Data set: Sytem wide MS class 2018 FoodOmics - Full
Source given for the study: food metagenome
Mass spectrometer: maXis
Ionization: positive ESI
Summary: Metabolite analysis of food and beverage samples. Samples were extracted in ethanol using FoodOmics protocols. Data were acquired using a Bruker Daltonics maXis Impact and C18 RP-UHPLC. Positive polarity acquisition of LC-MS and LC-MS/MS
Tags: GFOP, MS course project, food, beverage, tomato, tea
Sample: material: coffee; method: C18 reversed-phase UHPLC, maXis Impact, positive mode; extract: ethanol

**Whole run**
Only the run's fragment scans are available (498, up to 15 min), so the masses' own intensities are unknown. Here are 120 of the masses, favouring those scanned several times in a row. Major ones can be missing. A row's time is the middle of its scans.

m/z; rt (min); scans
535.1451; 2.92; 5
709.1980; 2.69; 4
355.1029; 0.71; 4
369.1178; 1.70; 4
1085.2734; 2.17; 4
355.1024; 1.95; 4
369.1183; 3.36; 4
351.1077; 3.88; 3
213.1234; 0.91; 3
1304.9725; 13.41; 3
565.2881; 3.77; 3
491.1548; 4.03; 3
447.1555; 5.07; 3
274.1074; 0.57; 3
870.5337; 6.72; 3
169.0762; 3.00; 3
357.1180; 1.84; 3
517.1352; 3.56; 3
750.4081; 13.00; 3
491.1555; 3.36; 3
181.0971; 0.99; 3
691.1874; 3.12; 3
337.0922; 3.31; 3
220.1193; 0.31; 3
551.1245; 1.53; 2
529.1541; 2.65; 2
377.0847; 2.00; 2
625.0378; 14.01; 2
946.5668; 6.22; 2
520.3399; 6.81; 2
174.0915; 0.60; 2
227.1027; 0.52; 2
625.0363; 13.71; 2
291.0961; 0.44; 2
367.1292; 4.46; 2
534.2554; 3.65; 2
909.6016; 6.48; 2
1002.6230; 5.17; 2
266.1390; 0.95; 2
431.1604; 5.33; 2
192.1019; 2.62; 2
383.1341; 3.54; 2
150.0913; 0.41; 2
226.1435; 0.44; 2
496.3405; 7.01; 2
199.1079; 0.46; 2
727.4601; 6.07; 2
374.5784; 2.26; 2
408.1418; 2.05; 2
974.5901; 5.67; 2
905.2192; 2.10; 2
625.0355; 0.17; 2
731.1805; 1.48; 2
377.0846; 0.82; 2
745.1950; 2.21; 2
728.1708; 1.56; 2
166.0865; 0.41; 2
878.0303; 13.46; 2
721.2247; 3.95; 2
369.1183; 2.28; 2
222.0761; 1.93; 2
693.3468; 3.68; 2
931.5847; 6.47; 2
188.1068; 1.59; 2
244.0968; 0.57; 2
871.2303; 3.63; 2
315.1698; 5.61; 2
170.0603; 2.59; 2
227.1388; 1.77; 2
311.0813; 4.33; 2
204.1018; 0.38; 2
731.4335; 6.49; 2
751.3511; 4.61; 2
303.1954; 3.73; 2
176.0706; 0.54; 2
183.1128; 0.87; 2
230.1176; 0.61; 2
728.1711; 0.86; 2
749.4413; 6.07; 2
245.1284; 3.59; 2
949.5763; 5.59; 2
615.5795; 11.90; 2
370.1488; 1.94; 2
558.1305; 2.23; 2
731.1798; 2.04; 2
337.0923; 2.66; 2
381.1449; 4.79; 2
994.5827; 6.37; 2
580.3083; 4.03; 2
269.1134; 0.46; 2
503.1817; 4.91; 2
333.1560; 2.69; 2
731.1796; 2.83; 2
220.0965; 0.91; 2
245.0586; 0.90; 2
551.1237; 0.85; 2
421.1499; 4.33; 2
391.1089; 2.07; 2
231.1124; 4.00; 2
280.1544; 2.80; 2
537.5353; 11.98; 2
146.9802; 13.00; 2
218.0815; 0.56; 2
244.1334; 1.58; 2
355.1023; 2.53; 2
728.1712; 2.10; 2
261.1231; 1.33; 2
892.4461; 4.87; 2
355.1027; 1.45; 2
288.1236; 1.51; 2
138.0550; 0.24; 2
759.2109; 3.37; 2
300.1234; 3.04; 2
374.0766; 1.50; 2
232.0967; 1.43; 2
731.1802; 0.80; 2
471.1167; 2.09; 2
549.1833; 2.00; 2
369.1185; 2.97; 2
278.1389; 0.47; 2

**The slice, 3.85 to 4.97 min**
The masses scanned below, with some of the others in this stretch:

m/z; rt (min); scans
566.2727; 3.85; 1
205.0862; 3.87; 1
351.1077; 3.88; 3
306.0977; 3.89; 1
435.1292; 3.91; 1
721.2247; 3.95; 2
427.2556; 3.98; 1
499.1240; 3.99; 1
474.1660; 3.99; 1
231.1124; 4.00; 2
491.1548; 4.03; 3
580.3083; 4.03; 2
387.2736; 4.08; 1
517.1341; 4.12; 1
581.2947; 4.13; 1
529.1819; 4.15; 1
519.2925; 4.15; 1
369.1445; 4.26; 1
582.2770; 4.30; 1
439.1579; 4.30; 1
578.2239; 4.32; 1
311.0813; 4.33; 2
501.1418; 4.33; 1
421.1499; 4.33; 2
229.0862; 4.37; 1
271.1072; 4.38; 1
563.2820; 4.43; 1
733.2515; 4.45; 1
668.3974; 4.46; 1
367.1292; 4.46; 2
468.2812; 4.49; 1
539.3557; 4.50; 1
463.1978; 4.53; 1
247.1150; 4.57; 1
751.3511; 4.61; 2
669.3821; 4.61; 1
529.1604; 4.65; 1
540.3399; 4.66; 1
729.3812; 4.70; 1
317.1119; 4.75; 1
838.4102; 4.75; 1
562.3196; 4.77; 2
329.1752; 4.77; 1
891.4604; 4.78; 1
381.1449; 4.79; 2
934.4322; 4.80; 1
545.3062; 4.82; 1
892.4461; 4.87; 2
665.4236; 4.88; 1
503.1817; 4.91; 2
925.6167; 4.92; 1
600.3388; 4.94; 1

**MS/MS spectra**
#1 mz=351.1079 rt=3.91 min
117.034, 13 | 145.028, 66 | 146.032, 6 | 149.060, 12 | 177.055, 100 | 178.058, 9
Composition C17H19O8+; not identified further. Confidence 1.00. Likely class: Cinnamic acids and derivatives.
Peak formulas, by exact mass: 117.034 = C8H5O+ | 145.028 = C9H5O2+ | 149.060 = C9H9O2+ | 177.055 = C10H9O3+

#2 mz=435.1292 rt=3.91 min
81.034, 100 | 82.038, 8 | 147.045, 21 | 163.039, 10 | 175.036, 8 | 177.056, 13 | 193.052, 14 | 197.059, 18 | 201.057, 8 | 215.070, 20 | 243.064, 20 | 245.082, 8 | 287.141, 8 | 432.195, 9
Composition C21H23O10+; not identified further. A better scan would help confirm this. Confidence 0.91.
Peak formulas, by exact mass: 81.034 = C5H5O+ | 147.045 = C9H7O2+ | 197.059 = C13H9O2+ | 215.070 = C13H11O3+

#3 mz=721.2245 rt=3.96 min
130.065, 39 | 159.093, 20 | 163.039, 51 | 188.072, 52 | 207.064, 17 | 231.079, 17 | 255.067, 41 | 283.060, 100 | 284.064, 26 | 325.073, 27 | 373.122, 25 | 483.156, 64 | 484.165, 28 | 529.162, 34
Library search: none. Formula: undetermined. Fragments with one fitting formula: 130.065 C9H8N+. Often a marker: 130.065 (indole methylene); isomers are possible.

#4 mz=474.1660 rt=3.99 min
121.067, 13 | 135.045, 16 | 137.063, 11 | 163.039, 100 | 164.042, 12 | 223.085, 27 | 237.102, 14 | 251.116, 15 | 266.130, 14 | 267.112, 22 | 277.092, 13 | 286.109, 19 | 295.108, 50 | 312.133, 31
C26H24N3O6+; most likely C26H23N3O6 as [M+H]+. No structure assigned. Confidence 0.72.
Peak formulas, by exact mass: 135.045 = C8H7O2+ | 223.085 = C11H13NO4+• | 237.102 = C15H13N2O+ | 251.116 = C13H17NO4+• | 266.130 = C16H16N3O+ | 267.112 = C16H15N2O2+ | 295.108 = C17H15N2O3+

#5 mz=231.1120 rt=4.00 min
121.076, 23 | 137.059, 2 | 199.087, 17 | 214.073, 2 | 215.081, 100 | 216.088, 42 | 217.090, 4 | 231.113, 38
C13H15N2O2+; most likely C13H14N2O2 as [M+H]+. No structure assigned. Confidence 0.87.
Peak formulas, by exact mass: 121.076 = C7H9N2+ | 199.087 = C12H11N2O+ | 215.081 = C12H11N2O2+ | 231.113 = precursor
Chance of each structure for C13H14N2O2 [M+H]+: 2-methoxy-4-[(E)-2-(5-methyl-1H-pyrazol-3-yl)ethenyl]phenol, COc1cc(C=Cc2cc(C)[nH]n2)ccc1O (8%) | 3-methoxy-4-[(E)-2-(5-methyl-1H-pyrazol-3-yl)ethenyl]phenol, COc1cc(O)ccc1C=Cc1cc(C)[nH]n1 (5%) | 2-methoxy-5-[2-(5-methyl-1H-pyrazol-3-yl)ethenyl]phenol, COc1ccc(C=Cc2cc(C)[nH]n2)cc1O (4%) | none of these (83%)

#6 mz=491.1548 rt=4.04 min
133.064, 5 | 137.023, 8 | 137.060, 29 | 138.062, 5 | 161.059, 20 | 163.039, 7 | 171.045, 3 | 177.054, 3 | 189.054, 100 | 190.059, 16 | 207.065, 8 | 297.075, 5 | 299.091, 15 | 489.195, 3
Ion formula probably C24H27O11+. Confidence 0.58.
Peak formulas, by exact mass: 133.064 = C9H9O+ | 137.023 = C7H5O3+ | 137.060 = C8H9O2+ | 161.059 = C10H9O2+ | 189.054 = C11H9O3+ | 207.065 = C11H11O4+ | 297.075 = C17H13O5+ | 299.091 = C17H15O5+

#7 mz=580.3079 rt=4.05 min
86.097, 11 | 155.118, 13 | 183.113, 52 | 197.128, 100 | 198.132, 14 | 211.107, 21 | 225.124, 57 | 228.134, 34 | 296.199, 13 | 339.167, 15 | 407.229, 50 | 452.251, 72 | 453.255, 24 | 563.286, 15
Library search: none. Formula: undetermined. Fragments with one fitting formula: 155.118 C8H15N2O+.

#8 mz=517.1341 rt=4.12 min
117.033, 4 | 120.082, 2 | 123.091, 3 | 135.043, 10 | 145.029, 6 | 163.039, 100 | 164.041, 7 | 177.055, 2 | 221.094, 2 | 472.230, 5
C25H25O12+; most likely C25H24O12 as [M+H]+. No structure assigned. A better scan would help confirm this. Confidence 0.84.
Peak formulas, by exact mass: 135.043 = C8H7O2+ | 145.029 = C9H5O2+
Chance of each structure for C25H24O12 [M+H]+: Isochlorogenic acid A, O=C(C=Cc1ccc(O)c(O)c1)OC1CC(O)(C(=O)O)CC(OC(=O)C=Cc2ccc(O)c(O)c2)C1O (14%) | 3,4-di-O-caffeoylquinic acid, O=C(C=Cc1ccc(O)c(O)c1)OC1CC(O)(C(=O)O)CC(O)C1OC(=O)C=Cc1ccc(O)c(O)c1 (8%) | Cynarin, O=C(C=Cc1ccc(O)c(O)c1)OC1CC(OC(=O)C=Cc2ccc(O)c(O)c2)(C(=O)O)CC(O)C1O (5%) | O=C(C=Cc1ccc(O)c(O)c1)OC1CCC(OC(=O)C=Cc2ccc(O)c(O)c2)(C(=O)O)C(O)C1O (5%) | O=C(C=Cc1ccc(O)c(O)c1)OC1CC(O)(C(=O)O)CC(O)C1OC(=O)C=Cc1cc(O)cc(O)c1 (3%) | none of these (65%)

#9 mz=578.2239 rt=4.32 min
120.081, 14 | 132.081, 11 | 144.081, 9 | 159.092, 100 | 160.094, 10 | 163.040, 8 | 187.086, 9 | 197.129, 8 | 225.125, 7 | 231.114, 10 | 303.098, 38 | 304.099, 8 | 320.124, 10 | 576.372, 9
C29H32N5O8+; most likely C29H31N5O8 as [M+H]+. No structure assigned. Confidence 0.92.
Peak formulas, by exact mass: 120.081 = C8H10N+ | 132.081 = C9H10N+ | 144.081 = C10H10N+ | 159.092 = C10H11N2+ | 187.086 = C11H11N2O+ | 197.129 = C10H17N2O2+ | 303.098 = C15H15N2O5+ | 320.124 = C15H18N3O5+
Chance of each structure for C29H31N5O8 [M+H]+: O=C(O)CC(NC(=O)C(Cc1c[nH]c2ccccc12)NC(=O)C(Cc1ccccc1)NC(=O)C1CCC(=O)N1)C(=O)O (in silico) (12%) | none of these (88%)

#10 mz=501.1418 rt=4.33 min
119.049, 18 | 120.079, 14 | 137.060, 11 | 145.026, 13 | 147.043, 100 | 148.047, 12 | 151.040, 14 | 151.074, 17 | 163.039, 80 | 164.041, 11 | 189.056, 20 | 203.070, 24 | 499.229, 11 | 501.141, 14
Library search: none. Formula: undetermined.

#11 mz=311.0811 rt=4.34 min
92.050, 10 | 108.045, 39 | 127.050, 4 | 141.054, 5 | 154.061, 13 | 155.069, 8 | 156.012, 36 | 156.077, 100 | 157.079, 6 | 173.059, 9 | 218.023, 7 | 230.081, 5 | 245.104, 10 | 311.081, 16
Likely Sulfadimethoxine, COc1cc(NS(=O)(=O)c2ccc(N)cc2)nc(OC)n1 (C12H14N4O4S, [M+H]+). Confidence 0.79. Likely class: Benzene and substituted derivatives.
Peak formulas, by exact mass: 92.050 = C6H6N+ | 108.045 = C6H6NO+ | 127.050 = C5H7N2O2+ | 154.061 = C6H8N3O2+ | 156.012 = C6H6NO2S+ | 156.077 = C6H10N3O2+ | 218.023 = C6H8N3O4S+ | 245.104 = C12H13N4O2+ | 311.081 = precursor
Chance of each structure for C12H14N4O4S [M+H]+: Sulfadimethoxine, COc1cc(NS(=O)(=O)c2ccc(N)cc2)nc(OC)n1 (79%) | sulphamoprine, COc1cc(OC)nc(NS(=O)(=O)c2ccc(N)cc2)n1 (9%) | Sulfadoxine, COc1ncnc(NS(=O)(=O)c2ccc(N)cc2)c1OC (5%) | none of these (7%)

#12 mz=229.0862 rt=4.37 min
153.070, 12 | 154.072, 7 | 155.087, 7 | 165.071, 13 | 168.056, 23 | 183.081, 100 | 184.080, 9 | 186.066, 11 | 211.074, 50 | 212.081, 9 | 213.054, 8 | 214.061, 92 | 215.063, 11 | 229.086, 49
Ion formula probably C14H13O3+. The call may need more than this one scan. Confidence 0.72.
Peak formulas, by exact mass: 153.070 = C12H9+ | 168.056 = C12H8O+• | 183.081 = C13H11O+ | 211.074 = C14H11O2+ | 229.086 = precursor
Chance of each structure for C14H12O3 [M+H]+: Pannarol, Cc1cc(O)c2c(c1)oc1cc(O)cc(C)c12 (17%) | 3,7-dimethyldibenzofuran-1,9-diol, Cc1cc(O)c2c(c1)oc1cc(C)cc(O)c12 (4%) | 3,7-dihydroxy-1,9-dimethyldibenzofuran, Cc1cc(O)cc2oc3cc(O)cc(C)c3c12 (3%) | 9-methylfluorene-2,7,9-triol, CC1(O)c2cc(O)ccc2-c2ccc(O)cc21 (3%) | none of these (73%)

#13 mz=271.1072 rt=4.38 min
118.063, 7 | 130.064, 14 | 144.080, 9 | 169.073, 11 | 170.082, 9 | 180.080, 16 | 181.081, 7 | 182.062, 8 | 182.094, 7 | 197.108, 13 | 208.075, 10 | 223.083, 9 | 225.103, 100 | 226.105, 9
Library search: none. Ranked ion formulas (unconfirmed): C15H15N2O3+ 0.53. Top candidate: [M+H]+ of C15H14N2O3. Assuming C15H15N2O3+: assigned ions: 225.103 C14H13N2O+, 208.075 C14H10NO+, 180.080 C13H10N+, 130.064 C9H8N+. Precursor loses CH2O2 to 225.103.

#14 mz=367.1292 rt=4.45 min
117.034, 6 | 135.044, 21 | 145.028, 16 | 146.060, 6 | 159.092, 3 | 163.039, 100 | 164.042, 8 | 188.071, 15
[M+H]+ of N-Caffeoyltryptophan (C20H18N2O5); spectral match. O=C(C=Cc1ccc(O)c(O)c1)NC(Cc1c[nH]c2ccccc12)C(=O)O.
Peak formulas, by exact mass: 117.034 = C8H5O+ | 135.044 = C8H7O2+ | 145.028 = C9H5O2+ | 146.060 = C9H8NO+ | 159.092 = C10H11N2+ tryptophan immonium | 188.071 = C11H10NO2+

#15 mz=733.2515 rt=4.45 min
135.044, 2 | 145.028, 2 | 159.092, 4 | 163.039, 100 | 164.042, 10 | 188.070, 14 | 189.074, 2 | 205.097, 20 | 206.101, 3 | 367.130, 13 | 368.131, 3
Appears at about the same time as scan 14, and together they fit one molecule, C20H18N2O5, as [M+H]+ there and [2M+H]+ here. So this ion is probably C40H37N4O10+.
Peak formulas, by exact mass: 159.092 = C10H11N2+ | 188.070 = C11H10NO2+ | 205.097 = C11H13N2O2+ | 367.130 = C20H19N2O5+

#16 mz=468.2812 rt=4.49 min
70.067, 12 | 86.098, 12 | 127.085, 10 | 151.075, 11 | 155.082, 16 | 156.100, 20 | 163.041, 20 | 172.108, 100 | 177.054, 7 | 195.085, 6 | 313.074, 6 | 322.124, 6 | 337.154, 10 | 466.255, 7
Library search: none. Formula: undetermined. Fragments with one fitting formula: 172.108 C7H14N3O2+, 155.082 C7H11N2O2+, 151.075 C9H11O2+.

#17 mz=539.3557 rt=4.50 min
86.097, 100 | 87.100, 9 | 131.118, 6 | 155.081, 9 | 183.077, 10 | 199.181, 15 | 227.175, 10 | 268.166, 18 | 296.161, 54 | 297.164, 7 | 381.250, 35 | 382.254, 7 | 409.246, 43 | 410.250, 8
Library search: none. Formula: undetermined. Fragments with one fitting formula: 155.081 C7H11N2O2+, 131.118 C6H15N2O+.

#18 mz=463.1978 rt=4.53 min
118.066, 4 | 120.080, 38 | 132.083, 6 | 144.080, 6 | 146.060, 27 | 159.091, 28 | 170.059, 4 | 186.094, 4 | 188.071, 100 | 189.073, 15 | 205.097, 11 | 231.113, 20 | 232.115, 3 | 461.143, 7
C25H27N4O5+; most likely C25H26N4O5 as [M+H]+. No structure assigned. Confidence 0.89.
Peak formulas, by exact mass: 120.080 = C8H10N+ | 146.060 = C9H8NO+ | 159.091 = C10H11N2+ | 188.071 = C11H10NO2+ | 205.097 = C11H13N2O2+ | 231.113 = C13H15N2O2+
Chance of each structure for C25H26N4O5 [M+H]+: O=C1CCC(C(=O)NC(Cc2ccccc2)C(=O)NC(Cc2c[nH]c3ccccc23)C(=O)O)N1 (in silico) (18%) | O=C(CCC1NC(=O)C(Cc2ccccc2)NC1=O)NC(Cc1c[nH]c2ccccc12)C(=O)O (10%) | none of these (72%)

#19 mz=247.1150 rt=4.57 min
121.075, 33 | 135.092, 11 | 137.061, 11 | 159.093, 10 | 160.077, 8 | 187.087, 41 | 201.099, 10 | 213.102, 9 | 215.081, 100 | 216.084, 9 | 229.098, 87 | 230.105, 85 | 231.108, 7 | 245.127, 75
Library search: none. Formula: undetermined. Fragments with one fitting formula: 135.092 C8H11N2+.

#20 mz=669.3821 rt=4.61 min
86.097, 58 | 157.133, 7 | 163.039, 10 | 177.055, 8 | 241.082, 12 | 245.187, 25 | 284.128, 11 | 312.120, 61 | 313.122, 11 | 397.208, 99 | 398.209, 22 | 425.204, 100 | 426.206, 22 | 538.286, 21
C31H53N6O10+; most likely C31H52N6O10 as [M+H]+. No structure assigned. Confidence 0.77.
Peak formulas, by exact mass: 86.097 = C5H12N+ | 157.133 = C8H17N2O+ | 177.055 = C10H9O3+ | 241.082 = C10H13N2O5+ | 245.187 = C12H25N2O3+ | 284.128 = C17H18NO3+ | 312.120 = C13H18N3O6+ | 398.209 = C24H30O5+• | 425.204 = C19H29N4O7+ | 538.286 = C25H40N5O8+

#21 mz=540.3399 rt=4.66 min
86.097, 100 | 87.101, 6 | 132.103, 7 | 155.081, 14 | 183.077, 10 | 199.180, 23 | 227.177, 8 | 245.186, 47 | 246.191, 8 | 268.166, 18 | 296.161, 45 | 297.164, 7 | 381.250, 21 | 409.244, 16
C26H46N5O7+; most likely C26H45N5O7 as [M+H]+. No structure assigned. Confidence 0.90.
Peak formulas, by exact mass: 86.097 = C5H12N+ | 155.081 = C7H11N2O2+ | 183.077 = C8H11N2O3+ | 199.180 = C11H23N2O+ | 245.186 = C12H25N2O3+ | 268.166 = C13H22N3O3+ | 296.161 = C14H22N3O4+ | 381.250 = C19H33N4O4+ | 409.244 = C20H33N4O5+

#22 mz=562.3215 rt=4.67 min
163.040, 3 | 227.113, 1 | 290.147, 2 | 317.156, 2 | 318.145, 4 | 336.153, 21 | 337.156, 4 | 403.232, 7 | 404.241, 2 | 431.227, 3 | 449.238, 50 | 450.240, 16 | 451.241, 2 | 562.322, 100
C26H45N5NaO7+; most likely C26H45N5O7 as [M+Na]+. No structure assigned. Confidence 0.92.
Peak formulas, by exact mass: 318.145 = C16H20N3O4+ | 336.153 = C14H23N3NaO5+ | 403.232 = C19H32N4NaO4+ | 431.227 = C20H32N4NaO5+ | 449.238 = C20H34N4NaO6+ | 562.322 = precursor

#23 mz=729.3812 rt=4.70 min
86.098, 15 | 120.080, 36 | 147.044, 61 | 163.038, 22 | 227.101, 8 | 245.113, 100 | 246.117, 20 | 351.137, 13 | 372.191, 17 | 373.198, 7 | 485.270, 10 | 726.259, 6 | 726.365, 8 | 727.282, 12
C36H53N6O10+; most likely C36H52N6O10 as [M+H]+. No structure assigned. Confidence 0.71.
Peak formulas, by exact mass: 120.080 = C8H10N+ | 147.044 = C9H7O2+ | 245.113 = C10H17N2O5+ | 372.191 = C20H26N3O4+ | 485.270 = C32H37O4+

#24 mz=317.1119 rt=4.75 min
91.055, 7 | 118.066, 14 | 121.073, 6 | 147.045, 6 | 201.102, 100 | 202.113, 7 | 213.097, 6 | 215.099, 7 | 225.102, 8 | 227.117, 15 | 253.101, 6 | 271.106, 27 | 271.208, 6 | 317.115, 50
C16H17N2O5+; most likely C16H16N2O5 as [M+H]+. No structure assigned. Confidence 0.70. Likely class: Carboxylic acids and derivatives.
Peak formulas, by exact mass: 91.055 = C7H7+ | 118.066 = C8H8N+ | 201.102 = C12H13N2O+ | 225.102 = C14H13N2O+ | 227.117 = C14H15N2O+ | 317.115 = precursor
Chance of each structure for C16H16N2O5 [M+H]+: CCC1=NC(=Cc2ccccc2)C(=O)N1C(CC(=O)O)C(=O)O (in silico) (11%) | none of these (89%)

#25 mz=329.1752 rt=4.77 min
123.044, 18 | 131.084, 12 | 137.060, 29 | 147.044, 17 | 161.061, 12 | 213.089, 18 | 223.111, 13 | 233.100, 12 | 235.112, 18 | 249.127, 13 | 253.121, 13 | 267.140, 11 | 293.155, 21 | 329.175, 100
Composition C20H25O4+; not identified further. Confidence 0.99.
Peak formulas, by exact mass: 123.044 = C7H7O2+ | 137.060 = C8H9O2+ | 147.044 = C9H7O2+ | 223.111 = C16H15O+ | 235.112 = C17H15O+ | 249.127 = C18H17O+ | 293.155 = C20H21O2+ | 329.175 = precursor

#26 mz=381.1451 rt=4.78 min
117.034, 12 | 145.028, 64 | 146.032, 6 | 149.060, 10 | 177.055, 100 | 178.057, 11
[M+H]+ of C21H20N2O5; probably COc1cc(C=CC(=O)NC(Cc2c[nH]c3ccccc23)C(=O)O)ccc1O or a near isomer. Confidence 0.83.
Peak formulas, by exact mass: 117.034 = C8H5O+ | 145.028 = C9H5O2+ | 149.060 = C9H9O2+ | 177.055 = C10H9O3+
Chance of each structure for C21H20N2O5 [M+H]+: COc1cc(C=CC(=O)NC(Cc2c[nH]c3ccccc23)C(=O)O)ccc1O (45%) | COc1cc(C=CC(=O)OC(=O)C(N)Cc2c[nH]c3ccccc23)ccc1O (in silico) (5%) | none of these (50%)

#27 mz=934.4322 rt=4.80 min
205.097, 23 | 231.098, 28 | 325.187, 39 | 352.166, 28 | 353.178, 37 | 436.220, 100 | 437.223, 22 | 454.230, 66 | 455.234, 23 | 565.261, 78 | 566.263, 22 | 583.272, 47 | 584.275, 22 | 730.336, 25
Ion formula probably C45H60N9O13+. Confidence 0.65.
Peak formulas, by exact mass: 205.097 = C11H13N2O2+ | 231.098 = C9H15N2O5+ | 352.166 = C20H22N3O3+ | 353.178 = C11H25N6O7+ | 583.272 = C25H39N6O10+ | 730.336 = C29H48N9O13+

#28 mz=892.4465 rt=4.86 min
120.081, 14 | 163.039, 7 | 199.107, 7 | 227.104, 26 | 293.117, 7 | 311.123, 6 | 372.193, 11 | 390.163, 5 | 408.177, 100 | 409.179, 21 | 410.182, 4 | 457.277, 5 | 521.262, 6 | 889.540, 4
C45H62N7O12+; most likely C45H61N7O12 as [M+H]+. No structure assigned. Confidence 0.77.
Peak formulas, by exact mass: 120.081 = C8H10N+ | 293.117 = C19H17O3+ | 311.123 = C14H19N2O6+ | 390.163 = C14H24N5O8+ | 408.177 = C19H26N3O7+ | 521.262 = C25H37N4O8+

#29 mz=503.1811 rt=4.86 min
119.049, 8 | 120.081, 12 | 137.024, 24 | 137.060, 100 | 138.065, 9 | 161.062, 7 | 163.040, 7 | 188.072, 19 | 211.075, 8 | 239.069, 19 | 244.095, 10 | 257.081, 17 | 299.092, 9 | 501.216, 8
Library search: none. Formula: undetermined. Fragments with one fitting formula: 137.060 C8H9O2+, 120.081 C8H10N+, 119.049 C8H7O+.

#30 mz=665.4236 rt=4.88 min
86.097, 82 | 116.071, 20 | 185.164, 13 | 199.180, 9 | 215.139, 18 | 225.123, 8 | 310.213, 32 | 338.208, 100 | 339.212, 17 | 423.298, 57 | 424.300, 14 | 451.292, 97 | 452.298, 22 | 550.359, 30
C33H57N6O8+; most likely C33H56N6O8 as [M+H]+. No structure assigned. Confidence 0.97.
Peak formulas, by exact mass: 86.097 = C5H12N+ | 116.071 = C5H10NO2+ | 215.139 = C10H19N2O3+ | 225.123 = C11H17N2O3+ | 310.213 = C16H28N3O3+ | 338.208 = C17H28N3O4+ | 451.292 = C23H39N4O5+ | 550.359 = C28H48N5O6+

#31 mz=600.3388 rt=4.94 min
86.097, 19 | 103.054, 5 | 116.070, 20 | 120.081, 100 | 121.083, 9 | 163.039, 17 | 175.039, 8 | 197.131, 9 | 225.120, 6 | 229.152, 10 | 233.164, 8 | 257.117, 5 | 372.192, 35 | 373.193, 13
C31H46N5O7+; most likely C31H45N5O7 as [M+H]+. No structure assigned. Confidence 0.96.
Peak formulas, by exact mass: 86.097 = C5H12N+ | 103.054 = C8H7+ | 116.070 = C5H10NO2+ | 120.081 = C8H10N+ | 175.039 = C10H7O3+ | 257.117 = C16H17O3+ | 372.192 = C20H26N3O4+
Chance of each structure for C31H45N5O7 [M+H]+: CCC(C)C(NC(=O)C(Cc1ccccc1)NC(=O)C(CC(C)C)NC(=O)C1CCC(=O)N1)C(=O)N1CCCC1C(=O)O (in silico) (9%) | CCC(C)C(NC(=O)C1CCC(=O)N1)C(=O)NC(Cc1ccccc1)C(=O)NC(C(=O)N1CCCC1C(=O)O)C(C)CC (in silico) (7%) | none of these (84%)

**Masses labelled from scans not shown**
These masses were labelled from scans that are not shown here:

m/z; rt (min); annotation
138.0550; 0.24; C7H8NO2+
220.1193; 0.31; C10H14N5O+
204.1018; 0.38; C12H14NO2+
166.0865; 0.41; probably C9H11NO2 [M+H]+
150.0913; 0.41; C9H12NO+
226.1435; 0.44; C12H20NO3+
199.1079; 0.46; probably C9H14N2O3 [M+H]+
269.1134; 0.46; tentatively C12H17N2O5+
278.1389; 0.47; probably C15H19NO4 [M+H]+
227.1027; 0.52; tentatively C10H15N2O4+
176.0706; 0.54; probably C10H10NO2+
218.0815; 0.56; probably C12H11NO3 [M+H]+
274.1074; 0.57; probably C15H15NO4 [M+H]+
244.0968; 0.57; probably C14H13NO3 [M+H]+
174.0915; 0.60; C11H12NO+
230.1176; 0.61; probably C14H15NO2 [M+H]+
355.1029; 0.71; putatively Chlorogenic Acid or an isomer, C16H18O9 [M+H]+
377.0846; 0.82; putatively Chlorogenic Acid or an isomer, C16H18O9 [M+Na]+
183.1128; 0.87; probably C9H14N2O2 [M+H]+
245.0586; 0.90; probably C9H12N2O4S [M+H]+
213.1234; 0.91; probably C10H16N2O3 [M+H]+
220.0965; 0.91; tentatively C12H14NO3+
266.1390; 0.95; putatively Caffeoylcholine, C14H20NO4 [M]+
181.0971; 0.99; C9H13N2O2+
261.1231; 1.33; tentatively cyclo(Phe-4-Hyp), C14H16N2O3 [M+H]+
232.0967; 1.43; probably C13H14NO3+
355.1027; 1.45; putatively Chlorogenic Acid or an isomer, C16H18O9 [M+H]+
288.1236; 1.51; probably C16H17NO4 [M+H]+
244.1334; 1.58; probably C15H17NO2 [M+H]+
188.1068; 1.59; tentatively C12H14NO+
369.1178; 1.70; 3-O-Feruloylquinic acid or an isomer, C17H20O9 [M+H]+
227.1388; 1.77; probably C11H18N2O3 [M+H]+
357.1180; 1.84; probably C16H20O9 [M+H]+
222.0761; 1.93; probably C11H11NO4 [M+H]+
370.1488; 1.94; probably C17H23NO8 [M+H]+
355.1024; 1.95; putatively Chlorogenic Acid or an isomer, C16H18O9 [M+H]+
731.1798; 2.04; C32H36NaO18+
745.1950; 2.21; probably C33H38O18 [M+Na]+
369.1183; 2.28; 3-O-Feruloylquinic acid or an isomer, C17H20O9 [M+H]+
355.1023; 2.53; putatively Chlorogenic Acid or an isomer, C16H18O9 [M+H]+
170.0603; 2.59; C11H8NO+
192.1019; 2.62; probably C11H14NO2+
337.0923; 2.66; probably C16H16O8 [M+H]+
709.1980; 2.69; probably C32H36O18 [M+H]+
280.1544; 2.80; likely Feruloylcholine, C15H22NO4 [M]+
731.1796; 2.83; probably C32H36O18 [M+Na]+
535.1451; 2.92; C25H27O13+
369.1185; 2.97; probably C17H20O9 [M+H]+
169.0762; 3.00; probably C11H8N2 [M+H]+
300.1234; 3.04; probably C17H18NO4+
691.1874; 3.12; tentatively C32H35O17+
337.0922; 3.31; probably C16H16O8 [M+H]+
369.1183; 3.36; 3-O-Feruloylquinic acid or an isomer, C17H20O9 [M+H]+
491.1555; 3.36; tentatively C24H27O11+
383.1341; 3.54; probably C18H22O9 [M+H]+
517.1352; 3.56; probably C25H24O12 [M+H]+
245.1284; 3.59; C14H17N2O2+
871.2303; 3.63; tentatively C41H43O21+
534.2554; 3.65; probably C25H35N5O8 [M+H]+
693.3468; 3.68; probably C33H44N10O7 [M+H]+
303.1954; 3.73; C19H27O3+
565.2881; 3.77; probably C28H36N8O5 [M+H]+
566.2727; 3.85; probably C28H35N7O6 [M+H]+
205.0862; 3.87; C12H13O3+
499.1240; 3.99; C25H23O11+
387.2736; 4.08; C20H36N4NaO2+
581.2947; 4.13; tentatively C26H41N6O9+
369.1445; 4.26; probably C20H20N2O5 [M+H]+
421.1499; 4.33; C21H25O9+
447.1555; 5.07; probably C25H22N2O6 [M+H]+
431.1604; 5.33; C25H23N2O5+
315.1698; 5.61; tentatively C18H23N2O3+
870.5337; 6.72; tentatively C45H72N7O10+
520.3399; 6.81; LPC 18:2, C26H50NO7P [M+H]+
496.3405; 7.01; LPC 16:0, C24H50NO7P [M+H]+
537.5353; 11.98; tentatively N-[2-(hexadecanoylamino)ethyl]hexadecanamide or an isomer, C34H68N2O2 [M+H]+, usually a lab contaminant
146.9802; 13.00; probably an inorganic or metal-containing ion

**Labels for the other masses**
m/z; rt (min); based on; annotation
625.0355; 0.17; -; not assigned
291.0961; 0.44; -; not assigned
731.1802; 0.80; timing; probably [2M+Na]+ of the molecule that gives 377.0846 (putatively Chlorogenic Acid or an isomer)
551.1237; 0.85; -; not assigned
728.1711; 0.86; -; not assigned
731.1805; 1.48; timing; probably [2M+Na]+ of the molecule that gives 355.1027 (putatively Chlorogenic Acid or an isomer)
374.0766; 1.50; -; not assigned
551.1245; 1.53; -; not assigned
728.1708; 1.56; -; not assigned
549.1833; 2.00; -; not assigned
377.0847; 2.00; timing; probably [M+Na]+ of the molecule that gives 355.1024 (putatively Chlorogenic Acid or an isomer)
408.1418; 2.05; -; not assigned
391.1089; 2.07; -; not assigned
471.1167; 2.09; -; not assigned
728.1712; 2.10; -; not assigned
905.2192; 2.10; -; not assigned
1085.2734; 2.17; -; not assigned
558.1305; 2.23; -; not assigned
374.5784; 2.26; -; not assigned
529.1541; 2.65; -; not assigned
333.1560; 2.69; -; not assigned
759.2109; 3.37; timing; probably [2M+Na]+ of the molecule that gives 369.1183 (3-O-Feruloylquinic acid or an isomer)
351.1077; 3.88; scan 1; C17H19O8+
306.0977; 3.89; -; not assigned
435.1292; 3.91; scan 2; probably C21H23O10+
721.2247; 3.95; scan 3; not assigned
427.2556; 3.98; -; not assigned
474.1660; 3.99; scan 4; probably C26H23N3O6 [M+H]+
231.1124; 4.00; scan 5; probably C13H14N2O2 [M+H]+
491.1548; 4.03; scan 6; tentatively C24H27O11+
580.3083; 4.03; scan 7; not assigned
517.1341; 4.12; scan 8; probably C25H24O12 [M+H]+
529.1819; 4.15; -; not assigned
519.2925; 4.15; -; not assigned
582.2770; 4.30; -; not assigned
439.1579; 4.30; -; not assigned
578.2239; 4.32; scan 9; probably C29H31N5O8 [M+H]+
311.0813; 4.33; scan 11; likely Sulfadimethoxine, C12H14N4O4S [M+H]+, often an added standard
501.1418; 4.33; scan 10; not assigned
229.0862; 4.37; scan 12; tentatively C14H13O3+
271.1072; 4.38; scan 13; not assigned
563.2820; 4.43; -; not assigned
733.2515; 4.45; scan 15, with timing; probably [2M+H]+ of the molecule that gives 367.1292 (putatively N-Caffeoyltryptophan)
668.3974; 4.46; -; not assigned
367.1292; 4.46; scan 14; putatively N-Caffeoyltryptophan, C20H18N2O5 [M+H]+
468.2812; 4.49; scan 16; not assigned
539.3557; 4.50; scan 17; not assigned
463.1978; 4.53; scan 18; probably C25H26N4O5 [M+H]+
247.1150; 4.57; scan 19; not assigned
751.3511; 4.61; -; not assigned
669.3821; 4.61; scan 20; probably C31H52N6O10 [M+H]+
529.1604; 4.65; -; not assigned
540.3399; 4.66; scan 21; probably C26H45N5O7 [M+H]+
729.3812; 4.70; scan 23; probably C36H52N6O10 [M+H]+
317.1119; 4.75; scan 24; probably C16H16N2O5 [M+H]+
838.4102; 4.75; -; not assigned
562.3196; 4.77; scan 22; probably C26H45N5O7 [M+Na]+
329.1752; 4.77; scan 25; C20H25O4+
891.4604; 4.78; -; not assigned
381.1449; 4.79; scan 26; likely COc1cc(C=CC(=O)NC(Cc2c[nH]c3ccccc23)C(=O)O)ccc1O or an isomer, C21H20N2O5 [M+H]+
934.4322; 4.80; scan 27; tentatively C45H60N9O13+
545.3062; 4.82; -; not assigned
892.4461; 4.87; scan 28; probably C45H61N7O12 [M+H]+
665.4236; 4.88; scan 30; probably C33H56N6O8 [M+H]+
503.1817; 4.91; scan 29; not assigned
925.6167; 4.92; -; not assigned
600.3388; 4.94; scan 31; probably C31H45N5O7 [M+H]+
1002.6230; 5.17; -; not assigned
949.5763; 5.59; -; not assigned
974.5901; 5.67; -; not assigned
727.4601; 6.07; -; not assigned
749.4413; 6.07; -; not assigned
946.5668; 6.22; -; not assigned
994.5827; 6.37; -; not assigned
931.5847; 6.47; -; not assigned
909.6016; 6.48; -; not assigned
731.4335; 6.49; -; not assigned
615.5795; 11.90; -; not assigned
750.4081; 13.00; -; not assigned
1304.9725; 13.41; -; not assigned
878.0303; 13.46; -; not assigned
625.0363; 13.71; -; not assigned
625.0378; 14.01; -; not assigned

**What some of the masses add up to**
- At 0.82 min, 2 masses probably come from one molecule, putatively Chlorogenic Acid or an isomer (C16H18O9): 377.0846 [M+Na]+ and 731.1802 [2M+Na]+.
- At 1.45 min, 2 masses probably come from one molecule, putatively Chlorogenic Acid or an isomer (C16H18O9): 355.1027 [M+H]+ and 731.1805 [2M+Na]+.
- At 1.95 min, 2 masses probably come from one molecule, putatively Chlorogenic Acid or an isomer (C16H18O9): 355.1024 [M+H]+ and 377.0847 [M+Na]+.
- At 3.36 min, 2 masses probably come from one molecule, 3-O-Feruloylquinic acid or an isomer (C17H20O9): 369.1183 [M+H]+ and 759.2109 [2M+Na]+.
- At 4.46 min, 2 masses probably come from one molecule, putatively N-Caffeoyltryptophan (C20H18N2O5): 367.1292 [M+H]+ and 733.2515 [2M+H]+.